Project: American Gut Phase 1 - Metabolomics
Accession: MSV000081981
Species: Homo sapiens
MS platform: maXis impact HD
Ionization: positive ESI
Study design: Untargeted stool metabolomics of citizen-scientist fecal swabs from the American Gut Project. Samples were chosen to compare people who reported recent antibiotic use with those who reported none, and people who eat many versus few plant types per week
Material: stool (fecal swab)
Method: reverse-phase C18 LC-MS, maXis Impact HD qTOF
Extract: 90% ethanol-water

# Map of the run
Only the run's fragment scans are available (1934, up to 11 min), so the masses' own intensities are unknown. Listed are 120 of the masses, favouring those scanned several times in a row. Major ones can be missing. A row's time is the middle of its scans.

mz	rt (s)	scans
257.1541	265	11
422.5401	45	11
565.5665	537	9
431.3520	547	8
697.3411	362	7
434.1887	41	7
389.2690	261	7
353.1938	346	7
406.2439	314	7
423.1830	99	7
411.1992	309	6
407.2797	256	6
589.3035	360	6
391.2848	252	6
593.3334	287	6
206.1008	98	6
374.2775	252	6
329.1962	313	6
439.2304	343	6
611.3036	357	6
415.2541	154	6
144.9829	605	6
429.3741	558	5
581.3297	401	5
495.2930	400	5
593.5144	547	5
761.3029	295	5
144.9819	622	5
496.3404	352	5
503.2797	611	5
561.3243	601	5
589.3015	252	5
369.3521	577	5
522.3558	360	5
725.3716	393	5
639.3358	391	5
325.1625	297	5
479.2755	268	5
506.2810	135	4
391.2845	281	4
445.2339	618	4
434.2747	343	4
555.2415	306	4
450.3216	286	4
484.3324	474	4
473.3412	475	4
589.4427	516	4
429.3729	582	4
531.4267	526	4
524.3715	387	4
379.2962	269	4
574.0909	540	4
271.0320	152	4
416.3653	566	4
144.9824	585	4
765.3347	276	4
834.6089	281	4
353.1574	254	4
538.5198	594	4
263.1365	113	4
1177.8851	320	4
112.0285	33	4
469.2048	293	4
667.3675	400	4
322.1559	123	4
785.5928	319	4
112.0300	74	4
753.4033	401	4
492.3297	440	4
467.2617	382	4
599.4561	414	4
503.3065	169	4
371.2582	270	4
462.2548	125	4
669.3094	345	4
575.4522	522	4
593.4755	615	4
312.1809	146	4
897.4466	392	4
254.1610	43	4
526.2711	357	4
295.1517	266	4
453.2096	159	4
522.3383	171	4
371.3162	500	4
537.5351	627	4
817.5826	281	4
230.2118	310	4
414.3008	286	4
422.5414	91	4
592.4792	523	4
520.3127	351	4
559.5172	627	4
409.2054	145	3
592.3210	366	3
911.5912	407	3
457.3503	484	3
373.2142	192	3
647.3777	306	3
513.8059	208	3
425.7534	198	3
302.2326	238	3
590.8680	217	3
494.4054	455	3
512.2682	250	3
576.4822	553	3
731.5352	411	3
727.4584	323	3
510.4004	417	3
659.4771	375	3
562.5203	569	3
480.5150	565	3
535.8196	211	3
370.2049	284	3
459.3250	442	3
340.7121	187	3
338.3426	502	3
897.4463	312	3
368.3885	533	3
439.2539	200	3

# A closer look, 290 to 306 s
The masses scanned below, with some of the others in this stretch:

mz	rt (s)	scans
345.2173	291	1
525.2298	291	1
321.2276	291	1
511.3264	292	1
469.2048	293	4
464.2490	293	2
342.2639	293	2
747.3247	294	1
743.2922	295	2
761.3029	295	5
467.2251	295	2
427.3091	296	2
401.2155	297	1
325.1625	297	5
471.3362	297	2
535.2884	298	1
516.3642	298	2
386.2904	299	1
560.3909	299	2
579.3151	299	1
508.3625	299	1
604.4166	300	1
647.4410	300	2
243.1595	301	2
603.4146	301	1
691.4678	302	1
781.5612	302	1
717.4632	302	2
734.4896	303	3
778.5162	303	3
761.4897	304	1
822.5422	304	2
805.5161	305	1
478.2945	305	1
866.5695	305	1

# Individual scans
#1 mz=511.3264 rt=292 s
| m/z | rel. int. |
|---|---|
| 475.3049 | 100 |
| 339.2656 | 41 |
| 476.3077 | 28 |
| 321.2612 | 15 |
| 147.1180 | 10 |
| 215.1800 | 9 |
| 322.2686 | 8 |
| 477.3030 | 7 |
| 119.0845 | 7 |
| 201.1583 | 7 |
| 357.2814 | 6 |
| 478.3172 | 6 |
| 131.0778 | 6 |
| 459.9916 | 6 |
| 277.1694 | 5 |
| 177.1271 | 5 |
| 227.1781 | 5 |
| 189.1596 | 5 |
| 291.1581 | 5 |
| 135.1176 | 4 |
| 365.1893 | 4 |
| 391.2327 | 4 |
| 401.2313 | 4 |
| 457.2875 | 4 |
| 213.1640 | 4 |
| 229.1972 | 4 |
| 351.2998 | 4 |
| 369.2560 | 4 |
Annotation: Best ion formula, uncertain: C28H47O8+. Estimated probability 0.59.
Fragment ions:
475.3049 C28H43O6+ (2 H2O lost)
391.2327 C19H35O8+ (C9H12 lost)
215.1800 C16H23+
177.1271 C12H17O+
135.1176 C10H15+

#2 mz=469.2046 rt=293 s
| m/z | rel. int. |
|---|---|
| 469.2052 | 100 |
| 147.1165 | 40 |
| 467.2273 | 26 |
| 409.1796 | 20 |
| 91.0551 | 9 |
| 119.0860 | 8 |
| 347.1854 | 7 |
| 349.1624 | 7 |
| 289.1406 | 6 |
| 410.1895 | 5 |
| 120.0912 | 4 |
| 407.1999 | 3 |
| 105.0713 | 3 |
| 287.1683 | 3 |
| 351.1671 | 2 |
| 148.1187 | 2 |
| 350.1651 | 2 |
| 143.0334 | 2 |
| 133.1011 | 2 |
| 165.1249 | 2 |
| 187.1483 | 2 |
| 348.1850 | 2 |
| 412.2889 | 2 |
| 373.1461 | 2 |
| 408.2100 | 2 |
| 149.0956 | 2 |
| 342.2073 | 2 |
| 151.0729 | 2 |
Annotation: Best ion formula, uncertain: C21H34NaO10+. A better scan would help confirm this. Estimated probability 0.81.
Fragment ions:
469.2052 C21H34NaO10+ (precursor)
373.1461 C15H26NaO9+ (C6H8O lost)
349.1624 C17H26NaO6+ (C4H8O4 lost)
347.1854 C20H27O5+
289.1406 C15H22NaO4+ (C6H12O6 lost)
187.1483 C14H19+
165.1249 C9H18NaO+
149.0956 C10H13O+
147.1165 C11H15+
143.0334 C6H7O4+
119.0860 C9H11+
91.0551 C7H7+

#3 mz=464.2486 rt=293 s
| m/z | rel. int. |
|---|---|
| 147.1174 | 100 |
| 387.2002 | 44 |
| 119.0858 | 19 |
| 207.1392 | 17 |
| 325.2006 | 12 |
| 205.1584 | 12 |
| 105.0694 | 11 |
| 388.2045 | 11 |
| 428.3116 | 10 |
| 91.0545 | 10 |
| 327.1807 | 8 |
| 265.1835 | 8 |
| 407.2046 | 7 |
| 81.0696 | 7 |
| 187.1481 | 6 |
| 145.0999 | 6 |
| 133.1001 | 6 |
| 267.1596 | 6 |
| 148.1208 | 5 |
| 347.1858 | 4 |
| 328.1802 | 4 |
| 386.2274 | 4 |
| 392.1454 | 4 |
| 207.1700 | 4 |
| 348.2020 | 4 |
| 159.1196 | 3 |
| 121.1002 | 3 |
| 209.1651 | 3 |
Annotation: Best ion formula, uncertain: C21H38NO10+. Estimated probability 0.66.
Fragment ions:
387.2002 C19H31O8+ (C2H7NO2 lost)
347.1858 C20H27O5+
327.1807 C17H27O6+ (C4H11NO4 lost)
325.2006 C18H29O5+ (C3H9NO5 lost)
267.1596 C15H23O4+ (C6H15NO6 lost)
205.1584 C14H21O+
187.1481 C14H19+
147.1174 C11H15+
119.0858 C9H11+
105.0694 C8H9+
91.0545 C7H7+
81.0696 C6H9+

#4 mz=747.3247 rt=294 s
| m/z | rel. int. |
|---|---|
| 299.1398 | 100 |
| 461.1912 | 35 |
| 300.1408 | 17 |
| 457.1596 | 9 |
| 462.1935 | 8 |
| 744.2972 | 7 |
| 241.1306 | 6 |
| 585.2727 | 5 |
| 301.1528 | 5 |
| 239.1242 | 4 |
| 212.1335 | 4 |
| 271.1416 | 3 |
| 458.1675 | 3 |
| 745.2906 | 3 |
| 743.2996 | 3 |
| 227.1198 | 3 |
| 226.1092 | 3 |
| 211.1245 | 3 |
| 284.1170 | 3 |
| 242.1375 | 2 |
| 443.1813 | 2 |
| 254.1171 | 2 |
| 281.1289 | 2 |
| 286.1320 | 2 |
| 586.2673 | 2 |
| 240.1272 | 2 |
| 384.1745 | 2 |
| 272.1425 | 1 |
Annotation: [M+H]+ of C39H46N4O11; a weak lead is C=CC1=C(C)C(=Cc2[nH]c(Cc3[nH]c(C=C4NC(=O)C(C)=C4C=C)c(C)c3CCC(=O)OCC3OC(O)C(O)C(O)C3O)c(CCC(=O)O)c2C)NC1=O or something close to it. Estimated probability 0.52.
Fragment ions:
461.1912 C23H29N2O8+
457.1596 C23H25N2O8+
299.1398 C17H19N2O3+
241.1306 C10H17N4O3+
Ranked candidates for C39H46N4O11 [M+H]+:
C=CC1=C(C)C(=Cc2[nH]c(Cc3[nH]c(C=C4NC(=O)C(C)=C4C=C)c(C)c3CCC(=O)OCC3OC(O)C(O)C(O)C3O)c(CCC(=O)O)c2C)NC1=O, p=8%
C=CC1=C(C)C(=Cc2[nH]c(Cc3[nH]c(C=C4NC(=O)C(C)=C4C=C)c(C)c3CCC(=O)O)c(CCC(=O)OC3OC(CO)C(O)C(O)C3O)c2C)NC1=O, p=8%
C=CC1=C(C)C(=Cc2[nH]c(Cc3[nH]c(C=C4NC(=O)C(C)=C4C=C)c(C)c3CCC(=O)O)c(CCC(=O)OC3C(O)OC(CO)C(O)C3O)c2C)NC1=O (in silico), p=3%
not listed, p=81%

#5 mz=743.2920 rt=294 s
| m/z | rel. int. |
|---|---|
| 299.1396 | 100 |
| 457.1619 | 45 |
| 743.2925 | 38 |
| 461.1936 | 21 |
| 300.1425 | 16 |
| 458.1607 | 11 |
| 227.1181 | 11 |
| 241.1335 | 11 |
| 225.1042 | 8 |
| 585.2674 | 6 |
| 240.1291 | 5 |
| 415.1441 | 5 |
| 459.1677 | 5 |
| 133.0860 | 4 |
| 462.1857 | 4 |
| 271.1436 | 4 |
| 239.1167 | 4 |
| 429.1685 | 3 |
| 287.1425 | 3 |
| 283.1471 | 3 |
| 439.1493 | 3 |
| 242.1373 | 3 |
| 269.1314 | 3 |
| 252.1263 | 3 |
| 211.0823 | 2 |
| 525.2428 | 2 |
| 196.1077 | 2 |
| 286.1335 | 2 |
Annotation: Best ion formula, uncertain: C39H43N4O11+. Estimated probability 0.61.
Fragment ions:
743.2925 C39H43N4O11+ (precursor)
462.1857 C22H28N3O8+
461.1936 C23H29N2O8+
458.1607 C27H24NO6+
457.1619 C23H25N2O8+
415.1441 C28H19N2O2+
299.1396 C17H19N2O3+
241.1335 C15H17N2O+
227.1181 C14H15N2O+

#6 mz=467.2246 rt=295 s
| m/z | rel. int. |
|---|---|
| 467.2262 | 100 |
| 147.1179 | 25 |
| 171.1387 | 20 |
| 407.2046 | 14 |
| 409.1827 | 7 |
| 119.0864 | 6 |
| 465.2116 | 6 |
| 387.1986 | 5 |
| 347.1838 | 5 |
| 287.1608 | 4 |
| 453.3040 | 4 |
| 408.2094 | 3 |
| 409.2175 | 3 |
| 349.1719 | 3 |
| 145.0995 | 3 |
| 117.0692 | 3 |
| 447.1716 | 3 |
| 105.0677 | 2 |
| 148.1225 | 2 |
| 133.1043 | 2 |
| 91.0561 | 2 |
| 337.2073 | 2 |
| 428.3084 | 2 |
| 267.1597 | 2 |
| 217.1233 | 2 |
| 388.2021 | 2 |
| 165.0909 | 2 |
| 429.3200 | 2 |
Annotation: Best ion formula, uncertain: C22H36NaO9+. A better scan would help confirm this. Estimated probability 0.79.
Fragment ions:
467.2262 C22H36NaO9+ (precursor)
409.1827 C19H30NaO8+ (C3H6O lost)
407.2046 C20H32NaO7+ (C2H4O2 lost)
387.1986 C17H32NaO8+ (C5H4O lost)
347.1838 C18H28NaO5+ (C4H8O4 lost)
267.1597 C15H23O4+
217.1233 C14H17O2+
171.1387 C10H19O2+
165.0909 C10H13O2+
119.0864 C9H11+
117.0692 C9H9+

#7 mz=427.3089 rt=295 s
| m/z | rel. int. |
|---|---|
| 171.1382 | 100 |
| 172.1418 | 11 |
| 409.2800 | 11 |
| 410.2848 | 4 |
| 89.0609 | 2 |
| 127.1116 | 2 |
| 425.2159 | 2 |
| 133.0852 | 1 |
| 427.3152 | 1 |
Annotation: Fragments with one fitting formula: 171.1382 C10H19O2+. Ranked ion formulas (unconfirmed): C22H43N4O2S+, score 0.13. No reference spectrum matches.

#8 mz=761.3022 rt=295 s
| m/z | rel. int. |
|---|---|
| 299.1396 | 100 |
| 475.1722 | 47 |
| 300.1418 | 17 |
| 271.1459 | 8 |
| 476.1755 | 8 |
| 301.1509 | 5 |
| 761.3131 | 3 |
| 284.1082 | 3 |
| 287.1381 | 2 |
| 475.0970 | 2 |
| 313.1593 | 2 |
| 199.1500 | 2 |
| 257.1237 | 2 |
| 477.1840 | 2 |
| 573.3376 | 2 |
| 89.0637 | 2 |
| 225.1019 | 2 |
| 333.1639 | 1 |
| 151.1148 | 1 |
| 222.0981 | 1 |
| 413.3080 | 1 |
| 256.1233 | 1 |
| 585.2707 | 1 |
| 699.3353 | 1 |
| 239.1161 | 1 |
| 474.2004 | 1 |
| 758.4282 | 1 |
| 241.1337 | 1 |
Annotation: [M+H]+ of C39H44N4O12; a weak lead is Bilirubin glucuronide, C=CC1=C(C)C(=Cc2[nH]c(Cc3[nH]c(C=C4NC(=O)C(C)=C4C=C)c(C)c3CCC(=O)O)c(CCC(=O)OC3OC(C(=O)O)C(O)C(O)C3O)c2C)NC1=O or something close to it. Estimated probability 0.52.
Fragment ions:
475.1722 C23H27N2O9+
301.1509 C12H21N4O5+
299.1396 C17H19N2O3+
Ranked candidates for C39H44N4O12 [M+H]+:
Bilirubin glucuronide, C=CC1=C(C)C(=Cc2[nH]c(Cc3[nH]c(C=C4NC(=O)C(C)=C4C=C)c(C)c3CCC(=O)O)c(CCC(=O)OC3OC(C(=O)O)C(O)C(O)C3O)c2C)NC1=O, p=23%
mono(glucosyluronic acid)bilirubin, C=CC1=C(C)C(=Cc2[nH]c(Cc3[nH]c(C=C4NC(=O)C(C)=C4C=C)c(C)c3CCC(=O)OC3OC(C(=O)O)C(O)C(O)C3O)c(CCC(=O)O)c2C)NC1=O, p=21%
C=CC1=C(C)C(=Cc2[nH]c(Cc3[nH]c(C=C4NC(=O)C(C)=C4C=C)c(C)c3CCC(=O)O)c(CCC(=O)OC3C(O)C(O)OC(C(=O)O)C3O)c2C)NC1=O, p=3%
C=CC1=C(C)C(=Cc2[nH]c(Cc3[nH]c(C=C4NC(=O)C(C)=C4C=C)c(C)c3CCC(=O)O)c(CCC(=O)OC3C(O)OC(C(=O)O)C(O)C3O)c2C)NC1=O, p=3%
not listed, p=50%

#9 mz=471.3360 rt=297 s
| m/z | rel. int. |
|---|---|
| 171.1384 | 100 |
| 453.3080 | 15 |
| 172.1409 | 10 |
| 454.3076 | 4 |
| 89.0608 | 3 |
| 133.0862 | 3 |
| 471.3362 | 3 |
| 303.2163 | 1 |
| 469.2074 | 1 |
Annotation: Fragments with one fitting formula: 171.1384 C10H19O2+. Ranked ion formulas (unconfirmed): C24H47N4O3S+, score 0.39. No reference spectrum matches.

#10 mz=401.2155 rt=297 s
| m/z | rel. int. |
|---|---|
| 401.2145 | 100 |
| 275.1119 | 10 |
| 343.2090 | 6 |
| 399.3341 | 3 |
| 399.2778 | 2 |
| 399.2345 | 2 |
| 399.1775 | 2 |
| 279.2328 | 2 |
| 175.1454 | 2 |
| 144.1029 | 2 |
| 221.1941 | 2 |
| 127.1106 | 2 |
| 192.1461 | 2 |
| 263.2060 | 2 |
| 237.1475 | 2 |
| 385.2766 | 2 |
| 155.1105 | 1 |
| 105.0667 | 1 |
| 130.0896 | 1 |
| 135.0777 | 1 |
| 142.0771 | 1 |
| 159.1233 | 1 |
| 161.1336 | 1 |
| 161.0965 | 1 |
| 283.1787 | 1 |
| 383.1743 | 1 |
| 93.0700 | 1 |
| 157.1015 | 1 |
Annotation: Best ion formula, uncertain: C18H34NaO8+. A better scan would help confirm this.

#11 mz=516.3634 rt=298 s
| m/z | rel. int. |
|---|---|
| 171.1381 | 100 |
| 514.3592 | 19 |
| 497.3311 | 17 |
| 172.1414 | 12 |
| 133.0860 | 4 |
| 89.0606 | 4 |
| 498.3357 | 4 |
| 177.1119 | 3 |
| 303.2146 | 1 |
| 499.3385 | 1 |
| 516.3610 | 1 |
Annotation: Fragments with one fitting formula: 171.1381 C10H19O2+. Ranked ion formulas (unconfirmed): C26H50N3O7+, score 0.13. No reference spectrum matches.

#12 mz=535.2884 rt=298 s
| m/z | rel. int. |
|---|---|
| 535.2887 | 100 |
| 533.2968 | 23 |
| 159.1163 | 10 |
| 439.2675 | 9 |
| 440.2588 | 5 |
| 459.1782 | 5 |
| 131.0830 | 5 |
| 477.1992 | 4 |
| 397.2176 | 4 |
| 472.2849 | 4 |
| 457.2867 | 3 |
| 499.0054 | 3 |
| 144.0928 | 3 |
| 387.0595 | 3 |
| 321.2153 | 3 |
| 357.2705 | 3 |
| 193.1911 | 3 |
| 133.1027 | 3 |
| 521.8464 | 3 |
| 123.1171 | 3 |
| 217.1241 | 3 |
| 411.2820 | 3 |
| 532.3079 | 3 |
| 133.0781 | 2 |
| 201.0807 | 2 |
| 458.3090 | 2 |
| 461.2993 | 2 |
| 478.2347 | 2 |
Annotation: Fragments with one fitting formula: 123.1171 C9H15+. Formula: undetermined. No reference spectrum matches.

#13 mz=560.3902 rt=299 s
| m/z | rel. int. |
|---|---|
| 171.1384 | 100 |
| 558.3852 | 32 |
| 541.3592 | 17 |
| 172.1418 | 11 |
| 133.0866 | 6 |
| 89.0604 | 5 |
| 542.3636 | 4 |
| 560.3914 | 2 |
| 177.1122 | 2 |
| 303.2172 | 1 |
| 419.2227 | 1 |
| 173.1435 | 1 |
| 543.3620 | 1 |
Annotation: Fragments with one fitting formula: 171.1384 C10H19O2+, 89.0604 C4H9O2+. Formula: undetermined. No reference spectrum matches.

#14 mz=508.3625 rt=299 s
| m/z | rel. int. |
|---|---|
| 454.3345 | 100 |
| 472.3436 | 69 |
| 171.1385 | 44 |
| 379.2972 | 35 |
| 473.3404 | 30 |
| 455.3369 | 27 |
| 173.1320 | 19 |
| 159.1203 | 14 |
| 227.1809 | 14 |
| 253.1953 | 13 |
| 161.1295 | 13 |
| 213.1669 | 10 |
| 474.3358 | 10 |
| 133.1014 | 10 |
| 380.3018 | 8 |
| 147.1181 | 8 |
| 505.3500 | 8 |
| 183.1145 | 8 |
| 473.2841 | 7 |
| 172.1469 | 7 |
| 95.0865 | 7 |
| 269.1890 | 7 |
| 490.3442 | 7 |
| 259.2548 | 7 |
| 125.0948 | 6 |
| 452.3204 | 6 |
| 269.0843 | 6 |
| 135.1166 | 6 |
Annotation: Best ion formula, uncertain: C29H50NO6+. A better scan would help confirm this.

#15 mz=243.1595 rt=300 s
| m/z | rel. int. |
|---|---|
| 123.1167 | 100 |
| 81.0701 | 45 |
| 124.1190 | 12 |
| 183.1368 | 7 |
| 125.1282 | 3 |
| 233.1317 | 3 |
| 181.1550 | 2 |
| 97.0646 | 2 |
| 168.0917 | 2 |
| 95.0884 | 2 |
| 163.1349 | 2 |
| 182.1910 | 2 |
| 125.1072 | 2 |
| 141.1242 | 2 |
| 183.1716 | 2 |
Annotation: Ion C13H23O4+, likely [M+H]+ of C13H22O4; structure open. A better scan would help confirm this. Estimated probability 0.88.
Fragment ions:
123.1167 C9H15+ (C4H8O4 lost)
81.0701 C6H9+ (C7H14O4 lost)

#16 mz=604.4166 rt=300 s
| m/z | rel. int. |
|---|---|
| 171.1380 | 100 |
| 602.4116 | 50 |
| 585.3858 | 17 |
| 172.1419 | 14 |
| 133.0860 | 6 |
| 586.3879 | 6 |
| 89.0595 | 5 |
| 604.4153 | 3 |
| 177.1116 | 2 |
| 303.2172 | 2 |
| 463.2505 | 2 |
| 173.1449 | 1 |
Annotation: Fragments with one fitting formula: 171.1380 C10H19O2+. Formula: undetermined. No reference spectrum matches.

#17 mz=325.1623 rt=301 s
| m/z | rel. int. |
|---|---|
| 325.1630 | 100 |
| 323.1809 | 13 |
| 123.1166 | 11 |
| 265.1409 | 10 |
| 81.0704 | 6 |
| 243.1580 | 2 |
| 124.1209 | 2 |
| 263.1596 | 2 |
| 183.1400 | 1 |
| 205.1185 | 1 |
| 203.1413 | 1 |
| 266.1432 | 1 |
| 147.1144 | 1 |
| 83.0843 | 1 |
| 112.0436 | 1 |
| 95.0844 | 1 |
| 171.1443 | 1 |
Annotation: Ion C15H26NaO6+, likely [M+Na]+ of C15H26O6; structure open. Estimated probability 0.98.
Fragment ions:
325.1630 C15H26NaO6+ (precursor)
265.1409 C13H22NaO4+ (C2H4O2 lost)
203.1413 C12H20NaO+ (C3H6O5 lost)
123.1166 C9H15+
81.0704 C6H9+
Ranked candidates for C15H26O6 [M+Na]+:
2,2-bis(acetyloxymethyl)heptyl acetate, CCCCCC(COC(C)=O)(COC(C)=O)COC(C)=O, p=8%
(3,6-diacetyloxy-2,4-dimethylheptyl) acetate, CC(=O)OCC(C)C(OC(C)=O)C(C)CC(C)OC(C)=O, p=8%
not listed, p=84%

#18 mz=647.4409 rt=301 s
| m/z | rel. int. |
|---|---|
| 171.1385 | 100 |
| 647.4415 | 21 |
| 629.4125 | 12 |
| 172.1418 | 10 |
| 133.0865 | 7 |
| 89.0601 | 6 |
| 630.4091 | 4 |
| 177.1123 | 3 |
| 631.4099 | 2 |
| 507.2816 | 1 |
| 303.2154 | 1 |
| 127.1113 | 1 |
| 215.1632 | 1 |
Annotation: Fragments with one fitting formula: 171.1385 C10H19O2+, 89.0601 C4H9O2+. Ranked ion formulas (unconfirmed): C40H59N2O5+, score 0.09. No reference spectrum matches.

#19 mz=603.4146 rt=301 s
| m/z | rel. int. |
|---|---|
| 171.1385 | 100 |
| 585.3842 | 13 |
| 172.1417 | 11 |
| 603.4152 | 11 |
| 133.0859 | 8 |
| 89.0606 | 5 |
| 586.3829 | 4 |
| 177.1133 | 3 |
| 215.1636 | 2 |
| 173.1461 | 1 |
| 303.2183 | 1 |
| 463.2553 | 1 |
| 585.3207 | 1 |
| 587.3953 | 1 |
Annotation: Fragments with one fitting formula: 171.1385 C10H19O2+. Formula: undetermined. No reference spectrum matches.

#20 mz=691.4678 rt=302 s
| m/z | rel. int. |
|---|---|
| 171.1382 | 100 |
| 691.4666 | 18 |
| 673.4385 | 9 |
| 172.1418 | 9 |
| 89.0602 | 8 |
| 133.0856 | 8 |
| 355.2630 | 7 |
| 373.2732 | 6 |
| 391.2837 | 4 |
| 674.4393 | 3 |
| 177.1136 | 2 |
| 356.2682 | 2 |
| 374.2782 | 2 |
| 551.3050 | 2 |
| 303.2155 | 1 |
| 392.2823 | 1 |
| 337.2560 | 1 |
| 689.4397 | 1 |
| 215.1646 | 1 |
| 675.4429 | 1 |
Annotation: [M+NH4]+ of C32H64O14; best candidate, uncertain: CCCCCCCC(=O)OCCOCCOCCOCCOCCOCCOCCOCCOCCOCCOCCOCCO. The selected precursor is its M+1 isotope peak. Estimated probability 0.60.

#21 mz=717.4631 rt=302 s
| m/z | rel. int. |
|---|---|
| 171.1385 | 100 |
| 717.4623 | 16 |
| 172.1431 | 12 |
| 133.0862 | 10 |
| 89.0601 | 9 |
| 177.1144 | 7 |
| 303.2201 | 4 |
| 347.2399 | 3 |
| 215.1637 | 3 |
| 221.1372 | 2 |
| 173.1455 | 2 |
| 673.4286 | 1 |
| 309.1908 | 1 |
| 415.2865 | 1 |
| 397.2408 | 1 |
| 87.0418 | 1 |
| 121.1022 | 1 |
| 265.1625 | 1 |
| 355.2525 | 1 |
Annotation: Best ion formula, uncertain: C34H69O15+. A better scan would help confirm this. Estimated probability 0.77.
Fragment ions:
717.4623 C34H69O15+ (precursor)
171.1385 C10H19O2+
89.0601 C4H9O2+
Ranked candidates for C34H68O15 [M+H]+:
CCCCC(CC)C(=O)OCCOCCOCCOCCOCCOCCOCCOCCOCCOCCOCCOCCOCCO, p=10%
CCCCCCCC(=O)OCCOCCOCCOCCOCCOCCOCCOCCOCCOCCOCCOCCOCCO, p=9%
not listed, p=81%

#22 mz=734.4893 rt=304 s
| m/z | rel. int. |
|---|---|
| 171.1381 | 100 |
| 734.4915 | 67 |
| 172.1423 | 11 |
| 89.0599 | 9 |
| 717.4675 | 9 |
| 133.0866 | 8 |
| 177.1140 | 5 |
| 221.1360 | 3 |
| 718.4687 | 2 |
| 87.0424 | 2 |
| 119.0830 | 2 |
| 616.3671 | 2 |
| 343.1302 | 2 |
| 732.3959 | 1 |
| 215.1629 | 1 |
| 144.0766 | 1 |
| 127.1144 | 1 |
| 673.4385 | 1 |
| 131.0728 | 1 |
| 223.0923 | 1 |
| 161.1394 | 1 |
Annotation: [M+NH4]+ of C34H68O15, probably CCCCCCCC(=O)OCCOCCOCCOCCOCCOCCOCCOCCOCCOCCOCCOCCOCCO. Estimated probability 0.74.
Fragment ions:
734.4915 C34H72NO15+ (precursor)
171.1381 C10H19O2+ (*CCOC(=O)CCCCCCC)
89.0599 C4H9O2+ (*CCOCCO)
Ranked candidates for C34H68O15 [M+NH4]+:
CCCCCCCC(=O)OCCOCCOCCOCCOCCOCCOCCOCCOCCOCCOCCOCCOCCO, p=74%
CCCCC(CC)C(=O)OCCOCCOCCOCCOCCOCCOCCOCCOCCOCCOCCOCCOCCO, p=4%
not listed, p=22%

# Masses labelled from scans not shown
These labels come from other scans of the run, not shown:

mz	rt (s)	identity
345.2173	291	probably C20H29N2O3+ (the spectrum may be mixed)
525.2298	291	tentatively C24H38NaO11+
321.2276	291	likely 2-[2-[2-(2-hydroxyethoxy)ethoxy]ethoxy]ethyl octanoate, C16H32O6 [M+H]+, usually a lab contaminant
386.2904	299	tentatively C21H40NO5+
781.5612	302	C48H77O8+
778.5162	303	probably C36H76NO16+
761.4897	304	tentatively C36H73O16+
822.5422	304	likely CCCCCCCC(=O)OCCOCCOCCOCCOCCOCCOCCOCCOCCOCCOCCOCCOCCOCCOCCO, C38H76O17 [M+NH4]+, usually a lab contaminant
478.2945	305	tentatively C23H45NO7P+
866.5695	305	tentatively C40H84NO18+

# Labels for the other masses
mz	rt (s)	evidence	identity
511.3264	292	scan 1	tentatively C28H47O8+
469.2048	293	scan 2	tentatively C21H34NaO10+
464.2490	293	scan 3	tentatively C21H38NO10+
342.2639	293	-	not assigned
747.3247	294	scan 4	tentatively C=CC1=C(C)C(=Cc2[nH]c(Cc3[nH]c(C=C4NC(=O)C(C)=C4C=C)c(C)c3CCC(=O)OCC3OC(O)C(O)C(O)C3O)c(CCC(=O)O)c2C)NC1=O or an isomer, C39H46N4O11 [M+H]+
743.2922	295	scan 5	tentatively C39H43N4O11+
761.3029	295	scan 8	tentatively Bilirubin glucuronide or an isomer, C39H44N4O12 [M+H]+
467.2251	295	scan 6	tentatively C22H36NaO9+
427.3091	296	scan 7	not assigned
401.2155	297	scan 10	tentatively C18H34NaO8+
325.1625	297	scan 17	probably C15H26O6 [M+Na]+
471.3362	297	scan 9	not assigned
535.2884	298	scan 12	not assigned
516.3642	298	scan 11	not assigned
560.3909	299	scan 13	not assigned
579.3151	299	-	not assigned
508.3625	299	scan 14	tentatively C29H50NO6+
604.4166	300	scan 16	not assigned
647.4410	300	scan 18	not assigned
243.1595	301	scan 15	probably C13H22O4 [M+H]+
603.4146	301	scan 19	not assigned
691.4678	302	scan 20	perhaps an isotope peak of C32H68NO14+
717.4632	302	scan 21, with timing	probably [M+H]+ of the molecule that gives 734.4896 (C34H68O15), usually a lab contaminant
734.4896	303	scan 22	likely CCCCCCCC(=O)OCCOCCOCCOCCOCCOCCOCCOCCOCCOCCOCCOCCOCCO, C34H68O15 [M+NH4]+, usually a lab contaminant
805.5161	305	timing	probably [M+H]+ of the molecule that gives 822.5422 (C38H76O17), usually a lab contaminant

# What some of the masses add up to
- At 303 s, 2 masses probably come from one molecule, likely CCCCCCCC(=O)OCCOCCOCCOCCOCCOCCOCCOCCOCCOCCOCCOCCOCCO (C34H68O15), usually a lab contaminant: 734.4896 [M+NH4]+ and 717.4632 [M+H]+.
- At 304 s, 2 masses probably come from one molecule, likely CCCCCCCC(=O)OCCOCCOCCOCCOCCOCCOCCOCCOCCOCCOCCOCCOCCOCCOCCO (C38H76O17), usually a lab contaminant: 822.5422 [M+NH4]+ and 805.5161 [M+H]+.